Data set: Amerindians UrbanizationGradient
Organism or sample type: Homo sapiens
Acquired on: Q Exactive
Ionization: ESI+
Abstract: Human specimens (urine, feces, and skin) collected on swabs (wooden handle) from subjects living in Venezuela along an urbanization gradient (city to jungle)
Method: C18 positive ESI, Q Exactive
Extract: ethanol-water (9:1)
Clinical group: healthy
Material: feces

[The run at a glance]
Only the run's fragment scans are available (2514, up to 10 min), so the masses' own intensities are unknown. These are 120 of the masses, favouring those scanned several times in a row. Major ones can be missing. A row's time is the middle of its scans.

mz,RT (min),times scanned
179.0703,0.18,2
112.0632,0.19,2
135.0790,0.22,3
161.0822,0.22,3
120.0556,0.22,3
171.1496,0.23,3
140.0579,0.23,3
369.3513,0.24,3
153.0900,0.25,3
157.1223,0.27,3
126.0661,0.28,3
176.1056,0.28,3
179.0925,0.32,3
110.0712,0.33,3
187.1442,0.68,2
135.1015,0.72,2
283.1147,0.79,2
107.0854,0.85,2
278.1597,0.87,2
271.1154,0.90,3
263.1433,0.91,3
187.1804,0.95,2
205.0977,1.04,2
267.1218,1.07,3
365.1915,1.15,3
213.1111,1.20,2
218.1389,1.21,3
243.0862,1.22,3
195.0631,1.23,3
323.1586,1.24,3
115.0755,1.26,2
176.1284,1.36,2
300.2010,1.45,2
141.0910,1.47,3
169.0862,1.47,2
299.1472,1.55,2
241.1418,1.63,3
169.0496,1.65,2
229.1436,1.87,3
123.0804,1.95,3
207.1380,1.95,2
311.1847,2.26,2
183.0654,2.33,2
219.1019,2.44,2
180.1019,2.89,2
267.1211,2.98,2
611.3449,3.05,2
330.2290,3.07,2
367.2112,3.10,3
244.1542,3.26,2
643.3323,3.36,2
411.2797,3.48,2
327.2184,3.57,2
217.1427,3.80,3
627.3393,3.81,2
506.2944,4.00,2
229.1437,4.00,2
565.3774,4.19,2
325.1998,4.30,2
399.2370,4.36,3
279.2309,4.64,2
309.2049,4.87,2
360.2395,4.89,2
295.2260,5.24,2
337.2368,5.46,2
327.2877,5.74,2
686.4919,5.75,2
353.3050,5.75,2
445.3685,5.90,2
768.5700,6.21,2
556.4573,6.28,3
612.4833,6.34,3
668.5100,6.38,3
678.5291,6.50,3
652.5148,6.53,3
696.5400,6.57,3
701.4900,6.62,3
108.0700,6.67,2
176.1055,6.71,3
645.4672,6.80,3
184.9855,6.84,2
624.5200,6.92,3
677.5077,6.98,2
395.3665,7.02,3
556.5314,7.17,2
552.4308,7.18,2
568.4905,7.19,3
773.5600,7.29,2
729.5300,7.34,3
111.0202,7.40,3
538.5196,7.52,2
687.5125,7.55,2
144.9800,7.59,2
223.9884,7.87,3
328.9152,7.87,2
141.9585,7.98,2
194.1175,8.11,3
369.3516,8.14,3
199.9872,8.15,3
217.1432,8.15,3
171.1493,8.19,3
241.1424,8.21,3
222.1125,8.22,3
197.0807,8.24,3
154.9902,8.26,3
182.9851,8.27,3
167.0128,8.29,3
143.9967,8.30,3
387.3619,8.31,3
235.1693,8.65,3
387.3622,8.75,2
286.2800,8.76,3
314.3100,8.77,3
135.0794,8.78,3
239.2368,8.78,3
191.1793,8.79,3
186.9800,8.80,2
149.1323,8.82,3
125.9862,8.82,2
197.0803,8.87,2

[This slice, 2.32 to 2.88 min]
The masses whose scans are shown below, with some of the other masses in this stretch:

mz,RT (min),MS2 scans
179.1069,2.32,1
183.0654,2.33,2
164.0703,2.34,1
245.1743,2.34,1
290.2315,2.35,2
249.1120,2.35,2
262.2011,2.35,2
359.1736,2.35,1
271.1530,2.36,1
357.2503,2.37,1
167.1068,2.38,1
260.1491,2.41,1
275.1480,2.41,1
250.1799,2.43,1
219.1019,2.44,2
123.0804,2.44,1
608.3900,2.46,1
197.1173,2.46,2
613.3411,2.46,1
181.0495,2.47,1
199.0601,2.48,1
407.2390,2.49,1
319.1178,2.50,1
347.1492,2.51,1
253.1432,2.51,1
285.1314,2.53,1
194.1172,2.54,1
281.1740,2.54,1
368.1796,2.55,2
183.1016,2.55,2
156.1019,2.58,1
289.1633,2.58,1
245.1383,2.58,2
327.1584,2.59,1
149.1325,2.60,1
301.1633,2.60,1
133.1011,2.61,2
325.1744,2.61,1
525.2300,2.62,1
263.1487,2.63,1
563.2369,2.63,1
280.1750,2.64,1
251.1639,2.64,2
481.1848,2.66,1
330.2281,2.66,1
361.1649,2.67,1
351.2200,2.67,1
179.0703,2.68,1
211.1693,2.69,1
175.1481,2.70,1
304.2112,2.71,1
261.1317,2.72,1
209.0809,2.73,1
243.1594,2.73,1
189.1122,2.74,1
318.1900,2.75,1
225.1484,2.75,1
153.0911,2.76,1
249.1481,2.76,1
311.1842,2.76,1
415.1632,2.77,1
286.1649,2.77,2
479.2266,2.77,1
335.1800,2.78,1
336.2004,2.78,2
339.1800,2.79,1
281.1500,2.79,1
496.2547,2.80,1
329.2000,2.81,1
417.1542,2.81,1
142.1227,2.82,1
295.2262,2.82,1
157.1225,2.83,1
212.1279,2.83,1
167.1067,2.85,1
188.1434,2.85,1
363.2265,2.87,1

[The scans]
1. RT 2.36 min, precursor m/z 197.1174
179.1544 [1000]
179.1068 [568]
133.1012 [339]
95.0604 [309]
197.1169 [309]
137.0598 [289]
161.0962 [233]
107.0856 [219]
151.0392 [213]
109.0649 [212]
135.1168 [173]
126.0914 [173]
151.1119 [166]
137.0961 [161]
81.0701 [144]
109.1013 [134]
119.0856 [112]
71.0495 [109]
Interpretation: Likely formula C11H16O3 ([M+H]+, ion C11H17O3+). Estimated probability 0.74.
Annotated peaks:
- 71.0495 C4H7O+ loss of C7H10O2
- 81.0701 C6H9+ loss of C5H8O3
- 107.0856 C8H11+ loss of C3H6O3
- 109.0649 C7H9O+ loss of C4H8O2
- 109.1013 C8H13+ loss of C3H4O3
- 119.0856 C9H11+ loss of C2H6O3
- 135.1168 C10H15+ loss of CH2O3
- 137.0598 C8H9O2+ loss of C3H8O
- 137.0961 C9H13O+ loss of C2H4O2
- 151.1119 C10H15O+ loss of CH2O2
- 161.0962 C11H13O+ loss of 2 H2O
- 179.1068 C11H15O2+ loss of H2O
- 197.1169 precursor
Candidates for C11H16O3 [M+H]+, with the chance of each:
- Loliolide, CC1(C)CC(O)CC2(C)OC(=O)C=C12 0.28
- something else 0.72

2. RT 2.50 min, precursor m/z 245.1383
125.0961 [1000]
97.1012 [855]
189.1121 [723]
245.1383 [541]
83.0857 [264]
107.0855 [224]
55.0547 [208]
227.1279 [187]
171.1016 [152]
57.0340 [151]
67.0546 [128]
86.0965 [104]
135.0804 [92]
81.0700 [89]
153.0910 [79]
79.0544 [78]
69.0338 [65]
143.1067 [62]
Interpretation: Neutral losses: H2O to 227.1279, C6H10O5 to 83.0857. By mass alone: 143.1067 C8H15O2+, 107.0855 C8H11+, 97.1012 C7H13+, 86.0965 C5H12N+, 83.0857 C6H11+, 81.0700 C6H9+, 79.0544 C6H7+, 69.0338 C4H5O+, 67.0546 C5H7+, 57.0340 C3H5O+, 55.0547 C4H7+.

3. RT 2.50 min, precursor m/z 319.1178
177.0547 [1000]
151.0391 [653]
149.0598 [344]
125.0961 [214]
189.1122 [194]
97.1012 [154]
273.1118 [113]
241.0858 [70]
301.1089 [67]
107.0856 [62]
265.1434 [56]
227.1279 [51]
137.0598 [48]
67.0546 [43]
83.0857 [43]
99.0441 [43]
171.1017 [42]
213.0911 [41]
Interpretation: Likely formula C17H18O6 ([M+H]+, ion C17H19O6+). Estimated probability 0.95.
Annotated peaks:
- 67.0546 C5H7+
- 83.0857 C6H11+
- 97.1012 C7H13+
- 99.0441 C5H7O2+
- 107.0856 C8H11+
- 137.0598 C8H9O2+ loss of C9H10O4
- 149.0598 C9H9O2+ loss of C8H10O4
- 151.0391 C8H7O3+ loss of C9H12O3
- 171.1017 C9H15O3+ loss of C8H4O3
- 177.0547 C10H9O3+ loss of C7H10O3
- 213.0911 C14H13O2+ loss of C3H6O4
- 241.0858 C15H13O3+ loss of C2H6O3
- 273.1118 C16H17O4+ loss of CH2O2
Candidates for C17H18O6 [M+H]+, with the chance of each:
- COc1cc(C(=O)C(CO)c2ccc(O)c(OC)c2)ccc1O 0.41
- Erone, COc1cc(C(=O)C(CO)Oc2ccccc2OC)ccc1O 0.18
- COc1ccc(C(=O)C(O)Cc2ccc(O)c(OC)c2)c(O)c1 0.07
- COc1ccc(O)c(C(=O)C(CO)c2ccc(OC)c(O)c2)c1 0.04
- something else 0.30

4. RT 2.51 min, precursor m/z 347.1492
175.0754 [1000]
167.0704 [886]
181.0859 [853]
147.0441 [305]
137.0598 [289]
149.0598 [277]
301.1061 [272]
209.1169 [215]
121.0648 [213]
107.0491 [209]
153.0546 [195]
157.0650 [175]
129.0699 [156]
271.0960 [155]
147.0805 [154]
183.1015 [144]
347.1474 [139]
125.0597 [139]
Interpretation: The ion is best explained as C19H23O6+.
Annotated peaks:
- 107.0491 C7H7O+
- 121.0648 C8H9O+
- 125.0597 C7H9O2+
- 129.0699 C10H9+
- 137.0598 C8H9O2+
- 147.0441 C9H7O2+
- 147.0805 C10H11O+
- 149.0598 C9H9O2+ loss of C10H14O4
- 153.0546 C8H9O3+ loss of C11H14O3
- 157.0650 C11H9O+ loss of C8H14O5
- 167.0704 C9H11O3+ loss of C10H12O3
- 175.0754 C11H11O2+ loss of C8H12O4
- 181.0859 C10H13O3+ loss of C9H10O3
- 183.1015 C10H15O3+ loss of C9H8O3
- 209.1169 C12H17O3+ loss of C7H6O3
- 271.0960 C16H15O4+ loss of C3H8O2
- 301.1061 C17H17O5+ loss of C2H6O
- 347.1474 precursor

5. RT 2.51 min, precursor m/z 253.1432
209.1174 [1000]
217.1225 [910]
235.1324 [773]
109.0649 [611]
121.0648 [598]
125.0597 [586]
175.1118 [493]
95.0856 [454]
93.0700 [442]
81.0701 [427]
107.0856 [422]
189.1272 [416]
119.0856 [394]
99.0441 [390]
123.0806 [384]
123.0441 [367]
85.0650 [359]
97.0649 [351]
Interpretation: Ion formula probably C14H21O4+. Estimated probability 0.88.
Annotated peaks:
- 81.0701 C6H9+ loss of C8H12O4
- 85.0650 C5H9O+ loss of C9H12O3
- 93.0700 C7H9+ loss of C7H12O4
- 95.0856 C7H11+ loss of C7H10O4
- 97.0649 C6H9O+ loss of C8H12O3
- 99.0441 C5H7O2+ loss of C9H14O2
- 107.0856 C8H11+ loss of C6H10O4
- 109.0649 C7H9O+ loss of C7H12O3
- 119.0856 C9H11+ loss of C5H10O4
- 121.0648 C8H9O+ loss of C6H12O3
- 123.0441 C7H7O2+ loss of C7H14O2
- 125.0597 C7H9O2+ loss of C7H12O2
- 175.1118 C12H15O+ loss of C2H6O3
- 189.1272 C13H17O+ loss of CH2O2 + H2O
- 209.1174 C12H17O3+ loss of C2H4O
- 217.1225 C14H17O2+ loss of 2 H2O
- 235.1324 C14H19O3+ loss of H2O

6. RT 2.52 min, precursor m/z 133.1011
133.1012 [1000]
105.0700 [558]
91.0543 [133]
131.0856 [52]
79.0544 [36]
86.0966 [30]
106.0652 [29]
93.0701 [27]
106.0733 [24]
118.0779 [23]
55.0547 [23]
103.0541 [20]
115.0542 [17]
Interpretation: The ion is C10H13+. Estimated probability 1.00.
Annotated peaks:
- 55.0547 C4H7+ loss of C6H6
- 79.0544 C6H7+ loss of C4H6
- 91.0543 C7H7+ loss of C3H6
- 93.0701 C7H9+ loss of C3H4
- 105.0700 C8H9+ loss of C2H4

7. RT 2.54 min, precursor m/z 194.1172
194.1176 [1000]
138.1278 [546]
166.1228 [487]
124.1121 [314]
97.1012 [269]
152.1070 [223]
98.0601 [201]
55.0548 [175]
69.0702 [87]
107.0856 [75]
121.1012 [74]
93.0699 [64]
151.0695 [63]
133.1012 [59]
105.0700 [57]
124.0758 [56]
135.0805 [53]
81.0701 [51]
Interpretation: Ion formula probably C11H16NO2+. Estimated probability 0.74.
Annotated peaks:
- 55.0548 C4H7+ loss of C7H9NO2
- 69.0702 C5H9+ loss of C6H7NO2
- 81.0701 C6H9+ loss of C5H7NO2
- 93.0699 C7H9+ loss of C4H7NO2
- 97.1012 C7H13+ loss of C4H3NO2
- 98.0601 C5H8NO+ loss of C6H8O
- 105.0700 C8H9+ loss of C3H7NO2
- 107.0856 C8H11+ loss of C3H5NO2
- 124.0758 C7H10NO+ loss of C4H6O
- 124.1121 C8H14N+ loss of C3H2O2
- 135.0805 C9H11O+ loss of C2H5NO
- 138.1278 C9H16N+ loss of C2O2
- 152.1070 C9H14NO+ loss of C2H2O
- 166.1228 C10H16NO+ loss of CO
- 194.1176 precursor

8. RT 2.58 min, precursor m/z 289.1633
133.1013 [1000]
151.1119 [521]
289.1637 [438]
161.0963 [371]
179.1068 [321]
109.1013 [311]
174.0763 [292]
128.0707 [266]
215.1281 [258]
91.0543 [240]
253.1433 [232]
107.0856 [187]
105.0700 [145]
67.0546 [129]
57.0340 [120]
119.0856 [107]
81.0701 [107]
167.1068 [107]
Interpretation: A weak lead: MG 11:2;O2, C14H24O6, [M+H]+. Estimated probability 0.55.
Annotated peaks:
- 57.0340 C3H5O+
- 67.0546 C5H7+
- 81.0701 C6H9+
- 91.0543 C7H7+
- 105.0700 C8H9+
- 107.0856 C8H11+ loss of C6H14O6
- 109.1013 C8H13+ loss of C6H12O6
- 119.0856 C9H11+
- 151.1119 C10H15O+ loss of C4H10O5
- 161.0963 C11H13O+
- 167.1068 C10H15O2+ loss of C4H10O4
- 179.1068 C11H15O2+
- 215.1281 C11H19O4+ loss of C3H6O2
- 253.1433 C14H21O4+ loss of 2 H2O
- 289.1637 precursor

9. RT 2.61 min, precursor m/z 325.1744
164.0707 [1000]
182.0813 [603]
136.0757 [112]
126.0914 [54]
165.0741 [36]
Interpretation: By mass alone: 136.0757 C8H10NO+, 126.0914 C7H12NO+. Ranked ion formulas (unconfirmed): C16H25N2O5+, score 0.17.

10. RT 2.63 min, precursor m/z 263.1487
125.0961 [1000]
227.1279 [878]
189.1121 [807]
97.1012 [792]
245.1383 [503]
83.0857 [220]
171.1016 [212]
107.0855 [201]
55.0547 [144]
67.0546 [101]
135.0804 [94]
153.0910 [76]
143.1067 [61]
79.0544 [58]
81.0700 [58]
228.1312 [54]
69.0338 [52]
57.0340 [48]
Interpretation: Probably MG 9:1;O2, C12H22O6, as [M+H]+. Estimated probability 0.78.
Annotated peaks:
- 55.0547 C4H7+
- 57.0340 C3H5O+
- 67.0546 C5H7+ loss of C7H16O6
- 69.0338 C4H5O+ loss of C8H18O5
- 79.0544 C6H7+
- 81.0700 C6H9+ loss of C6H14O6
- 83.0857 C6H11+ loss of C6H12O6
- 97.1012 C7H13+ loss of C5H10O6
- 107.0855 C8H11+
- 135.0804 C9H11O+
- 143.1067 C8H15O2+ loss of C4H8O4
- 153.0910 C9H13O2+
- 171.1016 C9H15O3+ loss of C3H8O3
- 189.1121 C9H17O4+ loss of C3H6O2
- 227.1279 C12H19O4+ loss of 2 H2O
- 245.1383 C12H21O5+ loss of H2O

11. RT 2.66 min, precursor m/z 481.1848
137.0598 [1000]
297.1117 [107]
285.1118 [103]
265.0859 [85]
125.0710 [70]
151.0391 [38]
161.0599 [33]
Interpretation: Likely formula C27H28O8 ([M+H]+, ion C27H29O8+). Estimated probability 0.77.
Annotated peaks:
- 137.0598 C8H9O2+
- 265.0859 C17H13O3+
- 285.1118 C17H17O4+ loss of C10H12O4
- 297.1117 C18H17O4+ loss of C9H12O4

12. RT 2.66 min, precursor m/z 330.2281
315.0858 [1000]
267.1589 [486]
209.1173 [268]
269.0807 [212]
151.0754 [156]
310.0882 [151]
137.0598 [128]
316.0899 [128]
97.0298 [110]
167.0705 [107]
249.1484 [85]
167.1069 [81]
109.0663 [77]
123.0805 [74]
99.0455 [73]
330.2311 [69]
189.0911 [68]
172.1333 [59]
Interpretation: Ion formula probably C17H32NO5+. A better scan would help confirm this. Much of the strong signal is not assigned to this ion.

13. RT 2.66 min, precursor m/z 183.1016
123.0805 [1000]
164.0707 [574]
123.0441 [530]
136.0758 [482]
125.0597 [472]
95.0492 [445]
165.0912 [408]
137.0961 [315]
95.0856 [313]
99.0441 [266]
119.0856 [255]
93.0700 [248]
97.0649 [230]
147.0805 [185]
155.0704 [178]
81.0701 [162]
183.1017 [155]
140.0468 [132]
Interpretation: Likely formula C10H14O3 ([M+H]+, ion C10H15O3+). Estimated probability 0.76.
Annotated peaks:
- 81.0701 C6H9+ loss of C4H6O3
- 93.0700 C7H9+ loss of C3H6O3
- 95.0492 C6H7O+ loss of C4H8O2
- 95.0856 C7H11+ loss of C3H4O3
- 97.0649 C6H9O+ loss of C4H6O2
- 99.0441 C5H7O2+ loss of C5H8O
- 119.0856 C9H11+ loss of CH2O2 + H2O
- 123.0441 C7H7O2+ loss of C3H8O
- 125.0597 C7H9O2+ loss of C3H6O
- 137.0961 C9H13O+ loss of CH2O2
- 140.0468 C7H8O3+•
- 147.0805 C10H11O+ loss of 2 H2O
- 155.0704 C8H11O3+ loss of C2H4
- 165.0912 C10H13O2+ loss of H2O
- 183.1017 precursor

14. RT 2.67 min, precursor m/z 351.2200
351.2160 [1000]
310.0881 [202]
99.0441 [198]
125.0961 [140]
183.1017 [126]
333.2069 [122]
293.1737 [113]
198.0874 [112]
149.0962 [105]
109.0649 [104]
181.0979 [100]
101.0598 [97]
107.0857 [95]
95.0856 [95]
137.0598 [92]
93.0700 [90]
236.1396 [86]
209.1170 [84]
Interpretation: By mass alone: 149.0962 C10H13O+, 109.0649 C7H9O+, 107.0857 C8H11+, 101.0598 C5H9O2+, 99.0441 C5H7O2+, 95.0856 C7H11+, 93.0700 C7H9+.

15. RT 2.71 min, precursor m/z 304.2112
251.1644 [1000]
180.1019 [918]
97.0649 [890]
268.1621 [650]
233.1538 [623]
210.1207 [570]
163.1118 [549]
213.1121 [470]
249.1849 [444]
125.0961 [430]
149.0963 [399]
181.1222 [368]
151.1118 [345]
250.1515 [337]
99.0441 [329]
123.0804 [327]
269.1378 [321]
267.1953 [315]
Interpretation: Ion formula probably C15H30NO5+. Estimated probability 0.78.
Annotated peaks:
- 97.0649 C6H9O+
- 99.0441 C5H7O2+
- 149.0963 C10H13O+
- 151.1118 C10H15O+
- 163.1118 C11H15O+
- 233.1538 C15H21O2+
- 251.1644 C15H23O3+ loss of 2 H2O + NH3

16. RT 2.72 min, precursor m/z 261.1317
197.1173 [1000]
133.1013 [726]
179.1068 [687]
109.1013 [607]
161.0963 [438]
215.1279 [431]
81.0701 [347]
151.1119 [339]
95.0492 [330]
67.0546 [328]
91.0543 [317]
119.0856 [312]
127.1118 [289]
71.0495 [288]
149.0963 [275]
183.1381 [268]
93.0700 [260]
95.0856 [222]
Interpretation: Likely formula C12H20O6 ([M+H]+, ion C12H21O6+). Estimated probability 0.84.
Annotated peaks:
- 67.0546 C5H7+ loss of C7H14O6
- 71.0495 C4H7O+ loss of C8H14O5
- 81.0701 C6H9+ loss of C6H12O6
- 91.0543 C7H7+
- 93.0700 C7H9+ loss of C5H12O6
- 95.0492 C6H7O+ loss of C6H14O5
- 95.0856 C7H11+ loss of C5H10O6
- 109.1013 C8H13+ loss of C4H8O6
- 119.0856 C9H11+
- 127.1118 C8H15O+ loss of C4H6O5
- 149.0963 C10H13O+
- 151.1119 C10H15O+ loss of C2H6O5
- 161.0963 C11H13O+
- 179.1068 C11H15O2+
- 183.1381 C11H19O2+ loss of CH2O4
- 197.1173 C11H17O3+ loss of CH2O2 + H2O
- 215.1279 C11H19O4+ loss of CH2O2

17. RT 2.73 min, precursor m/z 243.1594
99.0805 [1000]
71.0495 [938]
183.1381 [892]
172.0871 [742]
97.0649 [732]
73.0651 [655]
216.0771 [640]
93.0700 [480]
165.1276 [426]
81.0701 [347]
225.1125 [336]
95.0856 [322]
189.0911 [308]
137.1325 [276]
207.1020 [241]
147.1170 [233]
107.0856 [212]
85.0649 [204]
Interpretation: Likely formula C13H22O4 ([M+H]+, ion C13H23O4+). Estimated probability 0.84.
Annotated peaks:
- 71.0495 C4H7O+ loss of C9H16O3
- 73.0651 C4H9O+ loss of C9H14O3
- 81.0701 C6H9+ loss of C7H14O4
- 85.0649 C5H9O+ loss of C8H14O3
- 93.0700 C7H9+ loss of C6H14O4
- 95.0856 C7H11+ loss of C6H12O4
- 97.0649 C6H9O+ loss of C7H14O3
- 99.0805 C6H11O+ loss of C7H12O3
- 107.0856 C8H11+ loss of C5H12O4
- 137.1325 C10H17+ loss of C3H6O4
- 147.1170 C11H15+
- 165.1276 C11H17O+ loss of C2H6O3
- 183.1381 C11H19O2+ loss of C2H4O2

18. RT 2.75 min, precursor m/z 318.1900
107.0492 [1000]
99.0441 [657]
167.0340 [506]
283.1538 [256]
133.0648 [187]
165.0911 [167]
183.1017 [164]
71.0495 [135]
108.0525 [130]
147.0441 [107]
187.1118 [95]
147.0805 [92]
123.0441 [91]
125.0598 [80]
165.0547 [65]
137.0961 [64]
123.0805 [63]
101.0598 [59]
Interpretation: Likely formula C15H24O6 ([M+NH4]+, ion C15H28NO6+). Estimated probability 0.76.
Annotated peaks:
- 71.0495 C4H7O+
- 99.0441 C5H7O2+
- 101.0598 C5H9O2+
- 107.0492 C7H7O+
- 123.0441 C7H7O2+
- 125.0598 C7H9O2+ loss of C8H19NO4
- 133.0648 C9H9O+
- 137.0961 C9H13O+ loss of C6H15NO5
- 147.0441 C9H7O2+
- 147.0805 C10H11O+
- 165.0547 C9H9O3+
- 165.0911 C10H13O2+
- 167.0340 C8H7O4+
- 183.1017 C10H15O3+ loss of C5H13NO3
- 187.1118 C13H15O+
- 283.1538 C15H23O5+ loss of H2O + NH3

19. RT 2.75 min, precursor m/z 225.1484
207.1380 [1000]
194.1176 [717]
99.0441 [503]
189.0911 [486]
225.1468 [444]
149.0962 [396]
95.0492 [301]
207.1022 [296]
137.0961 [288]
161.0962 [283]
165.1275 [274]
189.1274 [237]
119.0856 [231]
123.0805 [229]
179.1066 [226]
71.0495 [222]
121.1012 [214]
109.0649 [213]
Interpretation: Likely formula C13H20O3 ([M+H]+, ion C13H21O3+). Estimated probability 0.90.
Annotated peaks:
- 71.0495 C4H7O+ loss of C9H14O2
- 95.0492 C6H7O+ loss of C7H14O2
- 99.0441 C5H7O2+ loss of C8H14O
- 109.0649 C7H9O+ loss of C6H12O2
- 119.0856 C9H11+ loss of C4H10O3
- 137.0961 C9H13O+ loss of C4H8O2
- 149.0962 C10H13O+ loss of C3H8O2
- 161.0962 C11H13O+
- 165.1275 C11H17O+ loss of C2H4O2
- 179.1066 C11H15O2+ loss of C2H6O
- 189.1274 C13H17O+ loss of 2 H2O
- 207.1380 C13H19O2+ loss of H2O
- 225.1468 precursor

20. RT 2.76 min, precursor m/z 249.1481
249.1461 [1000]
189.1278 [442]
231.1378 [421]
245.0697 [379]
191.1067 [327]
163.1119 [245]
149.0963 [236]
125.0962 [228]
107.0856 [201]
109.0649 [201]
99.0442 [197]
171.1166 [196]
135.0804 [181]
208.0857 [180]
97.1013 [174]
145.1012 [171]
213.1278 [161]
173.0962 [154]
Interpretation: Neutral losses: H2O to 231.1378, 2 H2O to 213.1278, C2H4O2 to 189.1278. By mass alone: 171.1166 C13H15+, 163.1119 C11H15O+, 149.0963 C10H13O+, 145.1012 C11H13+, 109.0649 C7H9O+, 107.0856 C8H11+, 99.0442 C5H7O2+, 97.1013 C7H13+.

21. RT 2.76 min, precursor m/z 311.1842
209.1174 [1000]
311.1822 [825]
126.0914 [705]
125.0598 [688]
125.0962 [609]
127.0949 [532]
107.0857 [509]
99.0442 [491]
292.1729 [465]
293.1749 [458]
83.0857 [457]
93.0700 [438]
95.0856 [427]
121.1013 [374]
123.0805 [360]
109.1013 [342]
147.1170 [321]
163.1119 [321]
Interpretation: Neutral losses: H2O to 293.1749. By mass alone: 163.1119 C11H15O+, 147.1170 C11H15+, 126.0914 C7H12NO+, 125.0598 C7H9O2+, 109.1013 C8H13+, 107.0857 C8H11+, 99.0442 C5H7O2+, 95.0856 C7H11+, 93.0700 C7H9+, 83.0857 C6H11+.

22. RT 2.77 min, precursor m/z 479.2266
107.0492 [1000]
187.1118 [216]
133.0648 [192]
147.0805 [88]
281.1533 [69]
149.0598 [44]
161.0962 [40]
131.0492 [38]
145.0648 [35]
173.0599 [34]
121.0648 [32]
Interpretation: [M+H]+ of C25H34O9; a weak lead is OCC1OC(OC(CCc2ccc(O)cc2)CC(O)CCc2ccc(O)cc2)C(O)C(O)C1O or something close to it. Estimated probability 0.61.
Annotated peaks:
- 107.0492 C7H7O+
- 133.0648 C9H9O+
- 147.0805 C10H11O+
- 149.0598 C9H9O2+
- 187.1118 C13H15O+
- 281.1533 C19H21O2+ loss of C6H14O7

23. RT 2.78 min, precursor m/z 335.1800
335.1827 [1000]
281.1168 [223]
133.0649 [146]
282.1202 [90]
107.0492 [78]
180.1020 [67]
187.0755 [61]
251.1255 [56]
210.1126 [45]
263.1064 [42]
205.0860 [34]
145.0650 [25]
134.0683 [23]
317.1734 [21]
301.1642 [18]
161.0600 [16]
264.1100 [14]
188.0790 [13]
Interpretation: By mass alone: 107.0492 C7H7O+.

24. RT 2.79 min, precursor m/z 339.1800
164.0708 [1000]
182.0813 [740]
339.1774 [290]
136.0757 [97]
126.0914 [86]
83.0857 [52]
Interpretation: The ion is C18H27O6+. A better scan would help confirm this. Much of the strong signal is not assigned to this ion.

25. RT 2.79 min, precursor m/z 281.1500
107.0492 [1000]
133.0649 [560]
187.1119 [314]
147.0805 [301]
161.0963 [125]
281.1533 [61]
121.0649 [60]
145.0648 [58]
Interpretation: By mass alone: 121.0649 C8H9O+, 107.0492 C7H7O+. Ranked ion formulas (unconfirmed): C14H21N2O4+, score 0.40.

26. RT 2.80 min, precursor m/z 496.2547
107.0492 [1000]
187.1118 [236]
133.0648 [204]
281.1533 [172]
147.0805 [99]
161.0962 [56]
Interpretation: Comes out with scan 22, and the two masses fit one molecule, C25H34O9, as [M+H]+ there and [M+NH4]+ here. [M+NH4]+ of C25H34O9; a weak lead is OCC1OC(OC(CCc2ccc(O)cc2)CC(O)CCc2ccc(O)cc2)C(O)C(O)C1O or something close to it. Estimated probability 0.52.
Annotated peaks:
- 107.0492 C7H7O+
- 133.0648 C9H9O+
- 147.0805 C10H11O+
- 161.0962 C11H13O+
- 187.1118 C13H15O+

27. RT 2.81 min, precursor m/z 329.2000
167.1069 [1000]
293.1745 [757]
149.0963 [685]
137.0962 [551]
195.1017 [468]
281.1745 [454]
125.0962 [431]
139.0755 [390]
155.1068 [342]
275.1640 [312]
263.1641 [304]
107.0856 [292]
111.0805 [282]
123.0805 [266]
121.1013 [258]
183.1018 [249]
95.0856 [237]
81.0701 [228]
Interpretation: By mass alone: 155.1068 C9H15O2+, 149.0963 C10H13O+, 137.0962 C9H13O+, 111.0805 C7H11O+, 107.0856 C8H11+, 95.0856 C7H11+, 81.0701 C6H9+.

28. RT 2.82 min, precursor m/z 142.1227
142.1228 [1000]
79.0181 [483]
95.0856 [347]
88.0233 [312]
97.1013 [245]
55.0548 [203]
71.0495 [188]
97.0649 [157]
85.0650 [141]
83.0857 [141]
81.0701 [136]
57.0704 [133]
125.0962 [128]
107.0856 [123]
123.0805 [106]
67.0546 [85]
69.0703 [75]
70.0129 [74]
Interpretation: Ion formula probably C8H16NO+. Another ion of the same compound would help confirm this. Estimated probability 0.89.
Annotated peaks:
- 55.0548 C4H7+ loss of C4H9NO
- 57.0704 C4H9+ loss of C4H7NO
- 67.0546 C5H7+ loss of C3H9NO
- 69.0703 C5H9+ loss of C3H7NO
- 71.0495 C4H7O+ loss of C4H9N
- 81.0701 C6H9+ loss of C2H7NO
- 83.0857 C6H11+ loss of C2H5NO
- 85.0650 C5H9O+ loss of C3H7N
- 95.0856 C7H11+ loss of CH5NO
- 97.0649 C6H9O+ loss of C2H7N
- 97.1013 C7H13+ loss of CH3NO
- 107.0856 C8H11+ loss of H2O + NH3
- 142.1228 precursor

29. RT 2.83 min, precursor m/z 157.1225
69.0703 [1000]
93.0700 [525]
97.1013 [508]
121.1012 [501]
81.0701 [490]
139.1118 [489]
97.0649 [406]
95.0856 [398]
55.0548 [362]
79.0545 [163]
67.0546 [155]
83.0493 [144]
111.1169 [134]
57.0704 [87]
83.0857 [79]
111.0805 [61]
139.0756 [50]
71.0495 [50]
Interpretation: [M+H]+ of C9H16O2; a weak lead is Delta-nonalactone, CCCCC1CCCC(=O)O1 or something close to it. Estimated probability 0.50. Likely class: Lactones.
Annotated peaks:
- 55.0548 C4H7+ loss of C5H10O2
- 57.0704 C4H9+ loss of C5H8O2
- 67.0546 C5H7+ loss of C4H10O2
- 69.0703 C5H9+ loss of C4H8O2
- 71.0495 C4H7O+ loss of C5H10O
- 79.0545 C6H7+
- 81.0701 C6H9+ loss of C3H8O2
- 83.0493 C5H7O+ loss of C4H10O
- 83.0857 C6H11+ loss of C3H6O2
- 93.0700 C7H9+
- 95.0856 C7H11+ loss of C2H6O2
- 97.0649 C6H9O+ loss of C3H8O
- 97.1013 C7H13+ loss of C2H4O2
- 111.0805 C7H11O+ loss of C2H6O
- 111.1169 C8H15+ loss of CH2O2
- 139.1118 C9H15O+ loss of H2O
Candidates for C9H16O2 [M+H]+, with the chance of each:
- Delta-nonalactone, CCCCC1CCCC(=O)O1 0.28
- -Nonanolactone, CCCCCC1CCC(=O)O1 0.14
- 3-Methyl-4-octanolide, CCCCC1OC(=O)CC1C 0.05
- 4-Hydroxynonenal, CCCCCC(O)C=CC=O 0.03
- something else 0.50

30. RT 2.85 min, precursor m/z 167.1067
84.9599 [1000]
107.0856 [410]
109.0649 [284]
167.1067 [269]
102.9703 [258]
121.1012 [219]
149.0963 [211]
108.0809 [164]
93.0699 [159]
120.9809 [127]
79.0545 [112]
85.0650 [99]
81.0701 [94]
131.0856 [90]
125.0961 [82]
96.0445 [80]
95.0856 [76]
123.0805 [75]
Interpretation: Likely formula C10H14O2 ([M+H]+, ion C10H15O2+).

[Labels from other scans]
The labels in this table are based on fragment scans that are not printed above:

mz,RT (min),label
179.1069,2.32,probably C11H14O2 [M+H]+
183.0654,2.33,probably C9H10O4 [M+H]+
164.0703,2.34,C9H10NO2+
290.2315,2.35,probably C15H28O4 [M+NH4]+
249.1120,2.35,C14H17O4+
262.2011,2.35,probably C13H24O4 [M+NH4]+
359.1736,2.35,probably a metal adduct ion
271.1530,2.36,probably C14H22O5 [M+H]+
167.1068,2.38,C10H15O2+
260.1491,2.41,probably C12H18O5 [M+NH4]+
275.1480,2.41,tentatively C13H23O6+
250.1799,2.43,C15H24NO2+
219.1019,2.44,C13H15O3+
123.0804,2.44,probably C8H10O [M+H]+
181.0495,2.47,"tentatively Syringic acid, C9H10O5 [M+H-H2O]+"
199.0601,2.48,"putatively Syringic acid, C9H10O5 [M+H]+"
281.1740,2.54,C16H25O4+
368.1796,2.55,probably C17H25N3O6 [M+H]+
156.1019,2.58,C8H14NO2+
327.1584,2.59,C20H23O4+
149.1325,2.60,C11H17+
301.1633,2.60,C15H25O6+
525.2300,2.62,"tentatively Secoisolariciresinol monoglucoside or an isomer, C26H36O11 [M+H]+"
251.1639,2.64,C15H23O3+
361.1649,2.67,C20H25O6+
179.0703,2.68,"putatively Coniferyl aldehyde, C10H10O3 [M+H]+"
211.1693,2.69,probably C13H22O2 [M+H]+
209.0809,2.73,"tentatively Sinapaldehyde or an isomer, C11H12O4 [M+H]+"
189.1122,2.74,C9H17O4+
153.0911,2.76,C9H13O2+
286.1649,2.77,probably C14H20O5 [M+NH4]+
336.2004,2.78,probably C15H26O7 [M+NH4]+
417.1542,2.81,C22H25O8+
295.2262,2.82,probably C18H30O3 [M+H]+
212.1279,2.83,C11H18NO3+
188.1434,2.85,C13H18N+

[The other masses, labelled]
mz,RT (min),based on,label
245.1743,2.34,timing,probably [M+H]+ of the molecule that gives 262.2011 (C13H24O4)
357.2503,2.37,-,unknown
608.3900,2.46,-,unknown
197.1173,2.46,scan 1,probably C11H16O3 [M+H]+
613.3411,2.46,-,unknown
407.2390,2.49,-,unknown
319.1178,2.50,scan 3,probably C17H18O6 [M+H]+
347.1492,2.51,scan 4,C19H23O6+
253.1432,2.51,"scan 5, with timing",probably [M+H-2H2O]+ of the molecule that gives 289.1633 (tentatively MG 11:2;O2)
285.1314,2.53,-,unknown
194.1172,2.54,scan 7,tentatively C11H16NO2+
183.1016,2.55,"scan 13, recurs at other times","probably C10H14O3 [M+H]+ (perhaps background, or a peak's tail)"
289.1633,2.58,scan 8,"tentatively MG 11:2;O2, C14H24O6 [M+H]+"
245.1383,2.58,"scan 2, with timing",probably [M+H-H2O]+ of the molecule that gives 263.1487 (likely MG 9:1;O2)
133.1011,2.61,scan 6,C10H13+
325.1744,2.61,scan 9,unknown
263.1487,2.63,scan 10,"likely MG 9:1;O2, C12H22O6 [M+H]+"
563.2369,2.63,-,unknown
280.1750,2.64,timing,probably [M+NH4]+ of the molecule that gives 263.1487 (likely MG 9:1;O2)
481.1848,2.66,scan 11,probably C27H28O8 [M+H]+
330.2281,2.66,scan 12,tentatively C17H32NO5+ (the spectrum may be mixed)
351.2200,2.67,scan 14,unknown
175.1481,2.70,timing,probably [M+H-2H2O]+ of the molecule that gives 211.1693 (C13H22O2)
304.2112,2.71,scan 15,tentatively C15H30NO5+
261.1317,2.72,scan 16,probably C12H20O6 [M+H]+
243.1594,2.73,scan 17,probably C13H22O4 [M+H]+
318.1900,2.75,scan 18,probably C15H24O6 [M+NH4]+
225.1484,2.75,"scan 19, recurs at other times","probably C13H20O3 [M+H]+ (perhaps background, or a peak's tail)"
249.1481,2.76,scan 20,unknown
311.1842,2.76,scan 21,unknown
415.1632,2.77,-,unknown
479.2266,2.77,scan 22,"tentatively OCC1OC(OC(CCc2ccc(O)cc2)CC(O)CCc2ccc(O)cc2)C(O)C(O)C1O or an isomer, C25H34O9 [M+H]+"
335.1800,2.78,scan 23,unknown
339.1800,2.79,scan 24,probably C18H27O6+ (the spectrum may be mixed)
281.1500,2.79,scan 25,unknown
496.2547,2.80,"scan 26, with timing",probably [M+NH4]+ of the molecule that gives 479.2266 (C25H34O9)
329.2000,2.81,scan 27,unknown
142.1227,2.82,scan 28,tentatively C8H16NO+
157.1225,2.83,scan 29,"tentatively Delta-nonalactone or an isomer, C9H16O2 [M+H]+"
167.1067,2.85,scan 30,probably C10H14O2 [M+H]+
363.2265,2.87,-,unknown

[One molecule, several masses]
- At 2.35 min, 2 masses probably come from one molecule, C13H24O4: 262.2011 [M+NH4]+ and 245.1743 [M+H]+.
- At 2.58 min, 2 masses probably come from one molecule, tentatively MG 11:2;O2 (C14H24O6): 289.1633 [M+H]+ and 253.1432 [M+H-2H2O]+.
- At 2.63 min, 3 masses probably come from one molecule, likely MG 9:1;O2 (C12H22O6): 263.1487 [M+H]+, 280.1750 [M+NH4]+ and 245.1383 [M+H-H2O]+.
- At 2.69 min, 2 masses probably come from one molecule, C13H22O2: 211.1693 [M+H]+ and 175.1481 [M+H-2H2O]+.
- At 2.77 min, 2 masses probably come from one molecule, tentatively OCC1OC(OC(CCc2ccc(O)cc2)CC(O)CCc2ccc(O)cc2)C(O)C(O)C1O or an isomer (C25H34O9): 479.2266 [M+H]+ and 496.2547 [M+NH4]+.